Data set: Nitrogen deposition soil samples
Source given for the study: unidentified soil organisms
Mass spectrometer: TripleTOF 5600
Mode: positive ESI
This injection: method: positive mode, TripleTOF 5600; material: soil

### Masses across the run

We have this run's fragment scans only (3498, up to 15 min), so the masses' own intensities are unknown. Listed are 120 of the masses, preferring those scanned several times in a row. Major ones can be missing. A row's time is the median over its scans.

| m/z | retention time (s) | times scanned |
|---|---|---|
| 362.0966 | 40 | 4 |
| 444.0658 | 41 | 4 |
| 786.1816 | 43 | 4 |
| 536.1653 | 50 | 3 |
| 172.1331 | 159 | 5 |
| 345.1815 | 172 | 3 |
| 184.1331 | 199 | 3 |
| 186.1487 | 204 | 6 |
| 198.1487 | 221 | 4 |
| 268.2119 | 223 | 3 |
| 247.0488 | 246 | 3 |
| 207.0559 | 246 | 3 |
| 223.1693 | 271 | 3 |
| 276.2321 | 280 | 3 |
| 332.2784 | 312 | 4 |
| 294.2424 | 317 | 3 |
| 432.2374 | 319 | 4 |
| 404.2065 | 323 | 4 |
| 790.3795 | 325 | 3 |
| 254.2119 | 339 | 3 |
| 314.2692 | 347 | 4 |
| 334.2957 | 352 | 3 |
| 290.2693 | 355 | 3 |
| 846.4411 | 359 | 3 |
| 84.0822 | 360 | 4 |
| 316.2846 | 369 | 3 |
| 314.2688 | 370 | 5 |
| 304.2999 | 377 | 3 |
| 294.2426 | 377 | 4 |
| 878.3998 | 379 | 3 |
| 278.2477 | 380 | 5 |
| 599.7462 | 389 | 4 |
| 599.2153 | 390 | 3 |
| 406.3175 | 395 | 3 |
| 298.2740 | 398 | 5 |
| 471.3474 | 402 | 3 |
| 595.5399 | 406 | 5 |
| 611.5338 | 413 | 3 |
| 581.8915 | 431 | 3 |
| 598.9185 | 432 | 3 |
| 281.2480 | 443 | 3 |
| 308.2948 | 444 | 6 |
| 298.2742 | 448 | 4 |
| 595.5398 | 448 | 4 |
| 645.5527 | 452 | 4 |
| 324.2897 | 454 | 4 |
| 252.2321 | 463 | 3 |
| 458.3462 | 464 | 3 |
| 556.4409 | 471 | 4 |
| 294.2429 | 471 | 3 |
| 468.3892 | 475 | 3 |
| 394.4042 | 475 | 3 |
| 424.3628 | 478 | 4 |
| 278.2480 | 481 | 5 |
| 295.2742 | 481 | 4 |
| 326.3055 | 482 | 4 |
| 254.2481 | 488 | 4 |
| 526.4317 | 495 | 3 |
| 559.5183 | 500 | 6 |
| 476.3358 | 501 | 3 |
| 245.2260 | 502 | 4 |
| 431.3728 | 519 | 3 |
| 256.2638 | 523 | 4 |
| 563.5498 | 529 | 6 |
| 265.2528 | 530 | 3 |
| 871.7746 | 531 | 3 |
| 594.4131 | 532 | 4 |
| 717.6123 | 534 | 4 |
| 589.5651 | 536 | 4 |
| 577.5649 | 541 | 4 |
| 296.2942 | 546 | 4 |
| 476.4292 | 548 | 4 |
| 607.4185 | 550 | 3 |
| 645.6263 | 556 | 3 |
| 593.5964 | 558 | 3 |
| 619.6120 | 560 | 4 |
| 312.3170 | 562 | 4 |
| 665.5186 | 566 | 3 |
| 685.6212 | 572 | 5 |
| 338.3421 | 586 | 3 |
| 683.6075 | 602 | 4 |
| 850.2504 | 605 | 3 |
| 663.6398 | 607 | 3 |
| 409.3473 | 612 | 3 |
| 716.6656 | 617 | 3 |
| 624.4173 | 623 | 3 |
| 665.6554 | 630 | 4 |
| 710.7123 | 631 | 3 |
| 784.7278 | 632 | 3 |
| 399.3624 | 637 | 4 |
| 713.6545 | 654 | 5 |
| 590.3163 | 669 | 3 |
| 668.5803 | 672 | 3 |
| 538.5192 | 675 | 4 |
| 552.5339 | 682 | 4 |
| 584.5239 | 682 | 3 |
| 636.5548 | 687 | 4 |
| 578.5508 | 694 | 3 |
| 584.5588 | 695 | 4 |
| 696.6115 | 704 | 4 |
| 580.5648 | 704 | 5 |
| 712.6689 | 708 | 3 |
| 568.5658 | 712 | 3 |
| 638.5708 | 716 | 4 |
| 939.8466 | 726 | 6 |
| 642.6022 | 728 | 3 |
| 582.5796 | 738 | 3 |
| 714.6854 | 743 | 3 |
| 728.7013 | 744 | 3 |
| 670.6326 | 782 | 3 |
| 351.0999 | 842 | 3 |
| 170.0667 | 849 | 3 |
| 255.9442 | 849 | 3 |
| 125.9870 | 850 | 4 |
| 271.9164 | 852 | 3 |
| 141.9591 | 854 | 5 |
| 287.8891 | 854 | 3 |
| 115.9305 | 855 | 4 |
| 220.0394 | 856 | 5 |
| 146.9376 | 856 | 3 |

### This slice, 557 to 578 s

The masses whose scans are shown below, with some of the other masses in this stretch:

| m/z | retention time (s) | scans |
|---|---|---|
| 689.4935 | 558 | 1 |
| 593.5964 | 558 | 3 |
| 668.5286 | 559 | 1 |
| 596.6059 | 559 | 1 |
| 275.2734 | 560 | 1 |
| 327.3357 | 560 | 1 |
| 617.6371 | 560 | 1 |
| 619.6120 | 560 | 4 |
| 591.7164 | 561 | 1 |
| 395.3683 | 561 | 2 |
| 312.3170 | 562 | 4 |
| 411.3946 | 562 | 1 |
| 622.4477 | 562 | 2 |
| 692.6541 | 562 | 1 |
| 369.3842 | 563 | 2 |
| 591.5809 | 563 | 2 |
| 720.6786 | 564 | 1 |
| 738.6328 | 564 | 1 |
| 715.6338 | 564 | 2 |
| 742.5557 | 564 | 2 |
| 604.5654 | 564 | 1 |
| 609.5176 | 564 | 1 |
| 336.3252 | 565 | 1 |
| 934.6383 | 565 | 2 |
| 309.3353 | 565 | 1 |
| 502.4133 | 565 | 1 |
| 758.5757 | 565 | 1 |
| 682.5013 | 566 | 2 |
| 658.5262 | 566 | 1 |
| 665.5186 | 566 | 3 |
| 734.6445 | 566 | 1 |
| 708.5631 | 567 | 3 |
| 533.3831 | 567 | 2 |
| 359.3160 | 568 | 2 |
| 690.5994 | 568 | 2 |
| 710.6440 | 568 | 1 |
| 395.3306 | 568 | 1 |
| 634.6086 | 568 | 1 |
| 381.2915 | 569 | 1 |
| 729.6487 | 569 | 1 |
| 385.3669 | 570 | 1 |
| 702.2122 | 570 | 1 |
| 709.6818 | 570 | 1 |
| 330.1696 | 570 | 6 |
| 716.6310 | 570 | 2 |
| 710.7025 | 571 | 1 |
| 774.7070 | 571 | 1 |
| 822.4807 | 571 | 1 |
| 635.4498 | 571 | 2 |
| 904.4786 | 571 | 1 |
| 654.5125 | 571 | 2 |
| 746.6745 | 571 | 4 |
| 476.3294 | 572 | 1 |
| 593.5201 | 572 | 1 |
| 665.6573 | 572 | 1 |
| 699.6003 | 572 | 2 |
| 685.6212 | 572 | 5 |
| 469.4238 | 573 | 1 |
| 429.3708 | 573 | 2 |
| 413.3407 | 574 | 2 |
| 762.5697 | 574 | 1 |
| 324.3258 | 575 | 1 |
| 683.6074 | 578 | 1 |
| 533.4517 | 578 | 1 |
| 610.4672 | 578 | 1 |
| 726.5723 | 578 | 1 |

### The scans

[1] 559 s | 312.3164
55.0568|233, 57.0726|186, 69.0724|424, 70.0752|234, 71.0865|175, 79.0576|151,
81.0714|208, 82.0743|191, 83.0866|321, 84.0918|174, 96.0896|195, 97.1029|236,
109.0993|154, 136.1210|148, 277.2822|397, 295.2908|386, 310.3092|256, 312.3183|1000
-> Precursor loses NH3 to 295.2908. Low-mass fragments fit 83.0866 C6H11+, 71.0865 C5H11+.

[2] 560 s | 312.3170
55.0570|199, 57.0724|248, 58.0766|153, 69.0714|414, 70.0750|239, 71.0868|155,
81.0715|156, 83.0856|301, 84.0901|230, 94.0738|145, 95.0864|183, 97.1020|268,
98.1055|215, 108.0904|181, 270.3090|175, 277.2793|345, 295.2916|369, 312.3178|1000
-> Precursor loses NH3 to 295.2916, H2O + NH3 to 277.2793. Low-mass fragments fit 97.1020 C7H13+, 95.0864 C7H11+, 83.0856 C6H11+, 71.0868 C5H11+.

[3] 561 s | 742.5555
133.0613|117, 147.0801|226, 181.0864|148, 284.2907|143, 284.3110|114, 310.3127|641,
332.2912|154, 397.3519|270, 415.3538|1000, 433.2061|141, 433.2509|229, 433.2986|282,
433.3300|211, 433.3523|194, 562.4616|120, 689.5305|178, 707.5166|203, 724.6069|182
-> Precursor loses H2O + NH3 to 707.5166.

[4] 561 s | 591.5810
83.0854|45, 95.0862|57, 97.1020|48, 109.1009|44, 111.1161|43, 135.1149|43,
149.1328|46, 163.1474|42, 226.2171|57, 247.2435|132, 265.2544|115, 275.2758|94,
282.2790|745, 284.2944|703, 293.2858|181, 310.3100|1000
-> Tentative composition C38H75N2O2+. Estimated probability 0.68.
Peaks: 83.0854 C6H11+ | 95.0862 C7H11+ | 97.1020 C7H13+ | 109.1009 C8H13+ | 111.1161 C8H15+ | 149.1328 C11H17+ | 163.1474 C12H19+ | 226.2171 C14H28NO+ | 247.2435 C18H31+ | 265.2544 C18H33O+ | 282.2790 C18H36NO+ | 284.2944 C18H38NO+ | 293.2858 C20H37O+ | 310.3100 C20H40NO+

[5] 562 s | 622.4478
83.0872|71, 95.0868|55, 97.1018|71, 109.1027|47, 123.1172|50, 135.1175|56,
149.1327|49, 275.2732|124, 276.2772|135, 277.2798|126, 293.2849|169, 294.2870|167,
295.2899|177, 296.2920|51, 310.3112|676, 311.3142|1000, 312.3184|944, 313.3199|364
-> Low-mass fragments fit 135.1175 C10H15+, 97.1018 C7H13+, 95.0868 C7H11+.

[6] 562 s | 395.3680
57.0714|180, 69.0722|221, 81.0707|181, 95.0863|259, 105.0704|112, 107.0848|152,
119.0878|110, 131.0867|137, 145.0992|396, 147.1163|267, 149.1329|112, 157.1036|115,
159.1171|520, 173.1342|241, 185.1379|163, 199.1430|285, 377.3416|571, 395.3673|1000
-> Ion formula C29H47+; adduct and structure open. A better scan would help confirm this.

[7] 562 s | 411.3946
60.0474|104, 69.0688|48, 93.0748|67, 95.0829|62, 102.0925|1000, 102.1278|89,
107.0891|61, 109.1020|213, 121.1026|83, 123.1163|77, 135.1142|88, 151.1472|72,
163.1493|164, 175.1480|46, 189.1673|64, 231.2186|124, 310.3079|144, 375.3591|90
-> Ion formula C25H51N2O2+; adduct and structure open. Estimated probability 0.91.
Peaks: 69.0688 C5H9+ | 102.0925 C5H12NO+ | 102.1278 C6H16N+ | 109.1020 C8H13+ | 121.1026 C9H13+ | 123.1163 C9H15+ | 135.1142 C5H15N2O2+ | 151.1472 C11H19+ | 163.1493 C12H19+ | 175.1480 C13H19+ | 310.3079 C20H40NO+

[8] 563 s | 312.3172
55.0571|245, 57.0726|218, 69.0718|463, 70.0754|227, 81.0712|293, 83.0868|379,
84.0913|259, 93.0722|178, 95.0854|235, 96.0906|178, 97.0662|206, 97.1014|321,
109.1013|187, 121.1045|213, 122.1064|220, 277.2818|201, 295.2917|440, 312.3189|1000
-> Precursor loses NH3 to 295.2917, H2O + NH3 to 277.2818. Low-mass fragments fit 109.1013 C8H13+, 97.1014 C7H13+, 97.0662 C6H9O+, 95.0854 C7H11+, 83.0868 C6H11+, 81.0712 C6H9+.

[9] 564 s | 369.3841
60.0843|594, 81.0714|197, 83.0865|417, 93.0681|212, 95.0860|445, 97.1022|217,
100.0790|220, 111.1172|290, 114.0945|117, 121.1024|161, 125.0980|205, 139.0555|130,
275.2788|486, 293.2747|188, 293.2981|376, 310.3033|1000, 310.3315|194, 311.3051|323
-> Tentative composition C23H49N2O+. Much of the strong signal is not assigned to this ion.

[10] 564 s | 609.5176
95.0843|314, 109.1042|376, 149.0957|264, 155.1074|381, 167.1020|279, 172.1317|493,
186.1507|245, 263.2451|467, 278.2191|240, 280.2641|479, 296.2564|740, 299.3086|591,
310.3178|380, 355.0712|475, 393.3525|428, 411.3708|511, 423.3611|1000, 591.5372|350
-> Unassigned.

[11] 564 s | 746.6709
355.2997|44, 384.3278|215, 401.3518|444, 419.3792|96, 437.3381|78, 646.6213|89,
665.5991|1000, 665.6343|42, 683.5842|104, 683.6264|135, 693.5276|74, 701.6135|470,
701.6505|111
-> Precursor loses CH3NO to 701.6505, C2H7N to 701.6135.

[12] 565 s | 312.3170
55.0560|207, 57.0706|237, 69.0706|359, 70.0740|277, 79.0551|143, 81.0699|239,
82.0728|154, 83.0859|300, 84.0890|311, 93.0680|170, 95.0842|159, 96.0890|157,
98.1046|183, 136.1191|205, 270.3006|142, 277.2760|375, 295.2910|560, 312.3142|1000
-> Precursor loses NH3 to 295.2910. Low-mass fragments fit 83.0859 C6H11+, 81.0699 C6H9+, 79.0551 C6H7+, 69.0706 C5H9+, 57.0706 C4H9+.

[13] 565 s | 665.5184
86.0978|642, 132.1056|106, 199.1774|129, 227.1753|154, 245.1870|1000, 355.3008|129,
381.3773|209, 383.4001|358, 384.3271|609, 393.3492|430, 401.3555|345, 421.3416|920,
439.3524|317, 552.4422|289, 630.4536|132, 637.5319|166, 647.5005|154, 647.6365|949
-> Ion C37H69N4O6+, likely [M+H]+ of C37H68N4O6; structure open. Estimated probability 0.92.
Peaks: 86.0978 C5H12N+ | 227.1753 C12H23N2O2+ | 245.1870 C12H25N2O3+ | 355.3008 C25H39O+ | 383.4001 C24H51N2O+ | 384.3271 C26H42NO+ | 393.3492 C24H45N2O2+ | 401.3555 C26H45N2O+ | 552.4422 C36H58NO3+ | 637.5319 C36H69N4O5+

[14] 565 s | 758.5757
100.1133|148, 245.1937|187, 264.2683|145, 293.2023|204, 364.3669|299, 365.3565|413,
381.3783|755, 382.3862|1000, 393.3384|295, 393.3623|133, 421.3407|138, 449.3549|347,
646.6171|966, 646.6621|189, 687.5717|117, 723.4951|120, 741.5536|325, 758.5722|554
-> Precursor loses NH3 to 741.5536. Low-mass fragments fit 100.1133 C6H14N+.

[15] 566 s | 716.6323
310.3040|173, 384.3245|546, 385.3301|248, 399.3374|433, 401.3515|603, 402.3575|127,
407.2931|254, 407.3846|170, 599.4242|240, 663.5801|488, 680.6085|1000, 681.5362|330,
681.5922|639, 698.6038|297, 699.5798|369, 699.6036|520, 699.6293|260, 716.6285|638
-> Tentative formulas, best first: C42H87NO5P+, score 0.26; C44H82N3O4+, score 0.12. Precursor loses NH3 to 699.6036, H2O + NH3 to 681.5922, 2 H2O to 680.6085.

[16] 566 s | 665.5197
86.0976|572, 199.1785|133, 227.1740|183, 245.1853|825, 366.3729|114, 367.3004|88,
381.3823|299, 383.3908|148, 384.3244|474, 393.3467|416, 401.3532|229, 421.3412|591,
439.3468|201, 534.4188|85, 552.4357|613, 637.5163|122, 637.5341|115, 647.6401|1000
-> Ion C37H69N4O6+, likely [M+H]+ of C37H68N4O6; structure open. Estimated probability 0.92.
Peaks: 86.0976 C5H12N+ | 199.1785 C11H23N2O+ | 227.1740 C12H23N2O2+ | 245.1853 C12H25N2O3+ | 366.3729 C24H48NO+ | 381.3823 C24H49N2O+ | 383.3908 C25H51O2+ | 401.3532 C26H45N2O+ | 439.3468 C20H47N4O6+ | 552.4357 C31H58N3O5+

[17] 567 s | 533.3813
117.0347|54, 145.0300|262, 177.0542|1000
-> [M+H]+ of C32H52O6; probably COc1cc(C=CC(=O)OCCCCCCCCCCCCCCCCCCCCCC(=O)O)ccc1O or a near isomer. Estimated probability 0.71. Likely class: Cinnamic acids and derivatives.
Peaks: 117.0347 C8H5O+ | 177.0542 C10H9O3+

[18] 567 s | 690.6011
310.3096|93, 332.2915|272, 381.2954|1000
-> Ion formula C41H81NNaO5+; adduct and structure open. Another ion of the same compound would help confirm this. Estimated probability 0.95.
Peaks: 310.3096 C20H40NO+ | 381.2954 C21H42NaO4+

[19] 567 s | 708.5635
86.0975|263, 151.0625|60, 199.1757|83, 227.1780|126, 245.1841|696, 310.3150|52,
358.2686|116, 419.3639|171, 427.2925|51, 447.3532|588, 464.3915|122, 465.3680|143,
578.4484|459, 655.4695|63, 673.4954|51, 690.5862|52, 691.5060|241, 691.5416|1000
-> Precursor loses NH3 to 691.5416. Low-mass fragments fit 86.0975 C5H12N+.

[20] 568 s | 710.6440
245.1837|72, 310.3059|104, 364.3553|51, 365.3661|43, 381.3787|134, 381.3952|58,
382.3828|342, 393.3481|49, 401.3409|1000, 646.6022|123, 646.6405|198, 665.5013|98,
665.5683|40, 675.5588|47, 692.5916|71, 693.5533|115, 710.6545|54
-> Tentative formulas, best first: C47H84NO3+, score 0.44.

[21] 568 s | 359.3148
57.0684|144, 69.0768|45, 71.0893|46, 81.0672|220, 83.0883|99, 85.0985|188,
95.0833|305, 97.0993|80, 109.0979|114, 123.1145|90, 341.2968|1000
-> Ion formula C21H43O4+; adduct and structure open. A better scan would help confirm this. Much of the strong signal is not assigned to this ion.

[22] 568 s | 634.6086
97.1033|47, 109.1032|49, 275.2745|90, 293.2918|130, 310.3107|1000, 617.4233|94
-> Tentative formulas, best first: C41H80NO3+, score 0.22.

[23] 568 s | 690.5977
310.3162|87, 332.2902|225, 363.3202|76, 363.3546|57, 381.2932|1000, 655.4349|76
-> Ion formula C41H81NNaO5+; adduct and structure open. Another ion of the same compound would help confirm this. Much of the strong signal is not assigned to this ion.

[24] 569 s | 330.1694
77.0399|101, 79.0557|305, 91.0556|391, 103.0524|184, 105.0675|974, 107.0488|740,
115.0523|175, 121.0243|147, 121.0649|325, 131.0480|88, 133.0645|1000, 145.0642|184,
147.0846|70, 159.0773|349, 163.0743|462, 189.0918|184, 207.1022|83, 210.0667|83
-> [M+NH4]+ of C19H20O4; a weak lead is c1cc(OCC2CO2)ccc1Cc1ccc(OCC2CO2)cc1 or something close to it. Estimated probability 0.55. Likely class: Benzene and substituted derivatives.
Peaks: 77.0399 C6H5+ | 91.0556 C7H7+ | 107.0488 C7H7O+ | 121.0649 C8H9O+ | 131.0480 C9H7O+ | 133.0645 C9H9O+ | 145.0642 C10H9O+ | 163.0743 C10H11O2+ | 189.0918 C12H13O2+ | 207.1022 C12H15O3+
Possible structures for C19H20O4 [M+NH4]+ (probability): c1cc(OCC2CO2)ccc1Cc1ccc(OCC2CO2)cc1 0.30 | c1ccc(OCC2CO2)c(Cc2ccccc2OCC2CO2)c1 0.12 | c1ccc(OCC2CO2)c(Cc2ccc(OCC3CO3)cc2)c1 0.07 | something else 0.51

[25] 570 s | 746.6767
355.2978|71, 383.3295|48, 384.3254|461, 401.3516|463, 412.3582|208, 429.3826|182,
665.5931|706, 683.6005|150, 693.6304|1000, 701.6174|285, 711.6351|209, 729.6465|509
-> Tentative composition C46H88N3O4+. Another ion of the same compound would help confirm this. Estimated probability 0.72.
Peaks: 401.3516 C26H45N2O+ | 429.3826 C28H49N2O+ | 665.5931 C44H77N2O2+ | 693.6304 C46H81N2O2+ | 701.6174 C44H81N2O4+ | 711.6351 C46H83N2O3+ | 729.6465 C46H85N2O4+

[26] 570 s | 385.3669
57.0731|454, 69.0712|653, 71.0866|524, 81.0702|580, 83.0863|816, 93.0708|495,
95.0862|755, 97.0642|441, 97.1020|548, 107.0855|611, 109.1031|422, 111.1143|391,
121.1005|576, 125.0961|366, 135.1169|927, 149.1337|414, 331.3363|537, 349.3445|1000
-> Ion C24H49O3+, likely [M+H]+ of C24H48O3; structure open. Estimated probability 0.91.
Peaks: 69.0712 C5H9+ | 71.0866 C5H11+ | 81.0702 C6H9+ | 83.0863 C6H11+ | 93.0708 C7H9+ | 95.0862 C7H11+ | 97.0642 C6H9O+ | 97.1020 C7H13+ | 107.0855 C8H11+ | 121.1005 C9H13+ | 125.0961 C8H13O+ | 135.1169 C10H15+ | 149.1337 C11H17+ | 331.3363 C24H43+ | 349.3445 C24H45O+
Possible structures for C24H48O3 [M+H]+ (probability): 24-hydroxytetracosanoate, O=C(O)CCCCCCCCCCCCCCCCCCCCCCCO 0.20 | 8-hydroxytetracosanoic acid, CCCCCCCCCCCCCCCCC(O)CCCCCCC(=O)O 0.04 | something else 0.76

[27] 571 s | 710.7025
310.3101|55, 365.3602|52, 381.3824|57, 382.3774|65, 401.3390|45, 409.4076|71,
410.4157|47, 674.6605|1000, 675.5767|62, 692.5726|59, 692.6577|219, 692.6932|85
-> Tentative composition C45H92NO4+. Estimated probability 0.75.
Peaks: 310.3101 C20H40NO+ | 409.4076 C27H53O2+ | 692.6932 C45H90NO3+

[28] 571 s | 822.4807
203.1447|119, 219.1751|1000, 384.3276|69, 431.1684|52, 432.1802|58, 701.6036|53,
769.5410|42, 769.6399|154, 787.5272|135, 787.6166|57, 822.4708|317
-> [M+K]+ of C48H69N3O6; a weak lead is Irganox 3114, CC(C)(C)c1cc(Cn2c(=O)n(Cc3cc(C(C)(C)C)c(O)c(C(C)(C)C)c3)c(=O)n(Cc3cc(C(C)(C)C)c(O)c(C(C)(C)C)c3)c2=O)cc(C(C)(C)C)c1O or something close to it. Another ion of the same compound would help confirm this. Estimated probability 0.57.
Peaks: 203.1447 C14H19O+ | 219.1751 C15H23O+ | 384.3276 C26H42NO+

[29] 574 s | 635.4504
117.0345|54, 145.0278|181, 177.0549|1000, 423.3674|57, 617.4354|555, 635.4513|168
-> [M+H]+ of C37H62O8; a weak lead is COc1cc(C=CC(=O)OCCCCCCCCCCCCCCCCCCCCCCCC(=O)OCC(O)CO)ccc1O or something close to it. Estimated probability 0.51.
Peaks: 117.0345 C8H5O+ | 145.0278 C9H5O2+ | 177.0549 C10H9O3+ | 617.4354 C37H61O7+ | 635.4513 C37H63O8+ (precursor)
Possible structures for C37H62O8 [M+H]+ (probability): COc1cc(C=CC(=O)OCCCCCCCCCCCCCCCCCCCCCCCC(=O)OCC(O)CO)ccc1O 0.36 | COc1cc(C=CC(=O)OCC(O)COC(=O)CCCCCCCCCCCCCCCCCCCCCCCO)ccc1O (in silico) 0.04 | something else 0.60

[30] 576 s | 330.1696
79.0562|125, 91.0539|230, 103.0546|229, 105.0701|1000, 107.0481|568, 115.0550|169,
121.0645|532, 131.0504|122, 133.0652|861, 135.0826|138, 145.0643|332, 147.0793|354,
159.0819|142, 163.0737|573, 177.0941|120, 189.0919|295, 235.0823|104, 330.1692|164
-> [M+NH4]+ of C19H20O4; a weak lead is c1cc(OCC2CO2)ccc1Cc1ccc(OCC2CO2)cc1 or something close to it. Estimated probability 0.56.
Peaks: 91.0539 C7H7+ | 103.0546 C8H7+ | 105.0701 C8H9+ | 107.0481 C7H7O+ | 115.0550 C9H7+ | 121.0645 C8H9O+ | 131.0504 C9H7O+ | 133.0652 C9H9O+ | 145.0643 C10H9O+ | 147.0793 C10H11O+ | 159.0819 C11H11O+ | 189.0919 C12H13O2+ | 330.1692 C19H24NO4+ (precursor)
Possible structures for C19H20O4 [M+NH4]+ (probability): c1cc(OCC2CO2)ccc1Cc1ccc(OCC2CO2)cc1 0.30 | c1ccc(OCC2CO2)c(Cc2ccccc2OCC2CO2)c1 0.12 | c1ccc(OCC2CO2)c(Cc2ccc(OCC3CO3)cc2)c1 0.07 | something else 0.51

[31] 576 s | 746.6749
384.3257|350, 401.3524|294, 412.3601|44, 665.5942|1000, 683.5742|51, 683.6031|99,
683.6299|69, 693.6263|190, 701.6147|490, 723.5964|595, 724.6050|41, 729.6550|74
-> Tentative composition C46H88N3O4+. Another ion of the same compound would help confirm this. Estimated probability 0.67.
Peaks: 384.3257 C26H42NO+ | 401.3524 C26H45N2O+ | 665.5942 C44H77N2O2+ | 683.6031 C44H79N2O3+ | 693.6263 C46H81N2O2+ | 701.6147 C44H81N2O4+ | 729.6550 C46H85N2O4+

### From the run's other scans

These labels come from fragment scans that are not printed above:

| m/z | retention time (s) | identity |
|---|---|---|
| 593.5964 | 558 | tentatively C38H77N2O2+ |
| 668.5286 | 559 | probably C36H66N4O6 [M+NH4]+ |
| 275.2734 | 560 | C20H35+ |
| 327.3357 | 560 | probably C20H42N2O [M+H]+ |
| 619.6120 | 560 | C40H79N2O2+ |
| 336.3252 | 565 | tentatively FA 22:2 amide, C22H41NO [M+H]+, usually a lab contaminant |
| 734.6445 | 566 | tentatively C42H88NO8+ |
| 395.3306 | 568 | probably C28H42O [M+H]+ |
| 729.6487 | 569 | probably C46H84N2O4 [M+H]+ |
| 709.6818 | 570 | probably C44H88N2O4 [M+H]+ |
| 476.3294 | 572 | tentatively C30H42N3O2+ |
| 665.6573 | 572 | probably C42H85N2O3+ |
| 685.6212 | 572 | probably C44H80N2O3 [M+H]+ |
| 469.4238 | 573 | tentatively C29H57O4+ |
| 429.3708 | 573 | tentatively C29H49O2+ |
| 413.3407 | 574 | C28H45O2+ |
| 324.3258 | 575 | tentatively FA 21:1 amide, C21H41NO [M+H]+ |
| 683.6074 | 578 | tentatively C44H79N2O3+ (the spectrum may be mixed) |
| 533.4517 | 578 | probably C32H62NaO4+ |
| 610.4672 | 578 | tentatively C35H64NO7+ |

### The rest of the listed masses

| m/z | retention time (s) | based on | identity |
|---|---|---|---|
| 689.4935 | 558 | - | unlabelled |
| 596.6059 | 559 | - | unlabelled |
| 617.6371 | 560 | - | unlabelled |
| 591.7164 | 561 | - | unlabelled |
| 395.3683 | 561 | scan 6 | probably C29H47+ |
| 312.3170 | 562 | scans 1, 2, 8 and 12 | unlabelled |
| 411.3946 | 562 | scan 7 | C25H51N2O2+ |
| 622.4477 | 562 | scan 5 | unlabelled |
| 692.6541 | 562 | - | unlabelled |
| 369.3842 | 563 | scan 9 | tentatively C23H49N2O+ (the spectrum may be mixed) |
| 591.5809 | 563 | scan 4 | tentatively C38H75N2O2+ |
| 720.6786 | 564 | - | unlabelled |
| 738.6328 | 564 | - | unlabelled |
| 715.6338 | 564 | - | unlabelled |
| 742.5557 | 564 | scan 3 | unlabelled |
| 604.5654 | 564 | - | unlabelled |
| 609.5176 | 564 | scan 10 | unlabelled |
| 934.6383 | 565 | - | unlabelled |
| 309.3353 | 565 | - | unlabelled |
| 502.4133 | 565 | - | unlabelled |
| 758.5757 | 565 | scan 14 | unlabelled |
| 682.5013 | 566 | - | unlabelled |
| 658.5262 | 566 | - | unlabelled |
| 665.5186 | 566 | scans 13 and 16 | probably C37H68N4O6 [M+H]+ |
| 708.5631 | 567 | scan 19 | unlabelled |
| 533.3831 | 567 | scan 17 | likely COc1cc(C=CC(=O)OCCCCCCCCCCCCCCCCCCCCCC(=O)O)ccc1O or an isomer, C32H52O6 [M+H]+ |
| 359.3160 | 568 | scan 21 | probably C21H43O4+ (the spectrum may be mixed) |
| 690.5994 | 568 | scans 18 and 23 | probably C41H81NNaO5+ |
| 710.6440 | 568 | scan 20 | unlabelled |
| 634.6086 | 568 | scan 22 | unlabelled |
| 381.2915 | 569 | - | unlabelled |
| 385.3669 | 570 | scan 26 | probably C24H48O3 [M+H]+ |
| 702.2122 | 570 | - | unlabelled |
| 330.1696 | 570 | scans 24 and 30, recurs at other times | tentatively c1cc(OCC2CO2)ccc1Cc1ccc(OCC2CO2)cc1 or an isomer, C19H20O4 [M+NH4]+, usually a lab contaminant (perhaps background, or a peak's tail) |
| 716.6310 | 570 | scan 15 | unlabelled |
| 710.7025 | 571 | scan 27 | tentatively C45H92NO4+ |
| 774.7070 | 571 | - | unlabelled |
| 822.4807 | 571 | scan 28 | tentatively Irganox 3114 or an isomer, C48H69N3O6 [M+K]+, usually a lab contaminant |
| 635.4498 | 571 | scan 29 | tentatively COc1cc(C=CC(=O)OCCCCCCCCCCCCCCCCCCCCCCCC(=O)OCC(O)CO)ccc1O or an isomer, C37H62O8 [M+H]+ |
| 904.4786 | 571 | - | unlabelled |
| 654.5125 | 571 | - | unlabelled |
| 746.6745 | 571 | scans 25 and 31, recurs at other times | tentatively C46H88N3O4+ (perhaps background, or a peak's tail) |
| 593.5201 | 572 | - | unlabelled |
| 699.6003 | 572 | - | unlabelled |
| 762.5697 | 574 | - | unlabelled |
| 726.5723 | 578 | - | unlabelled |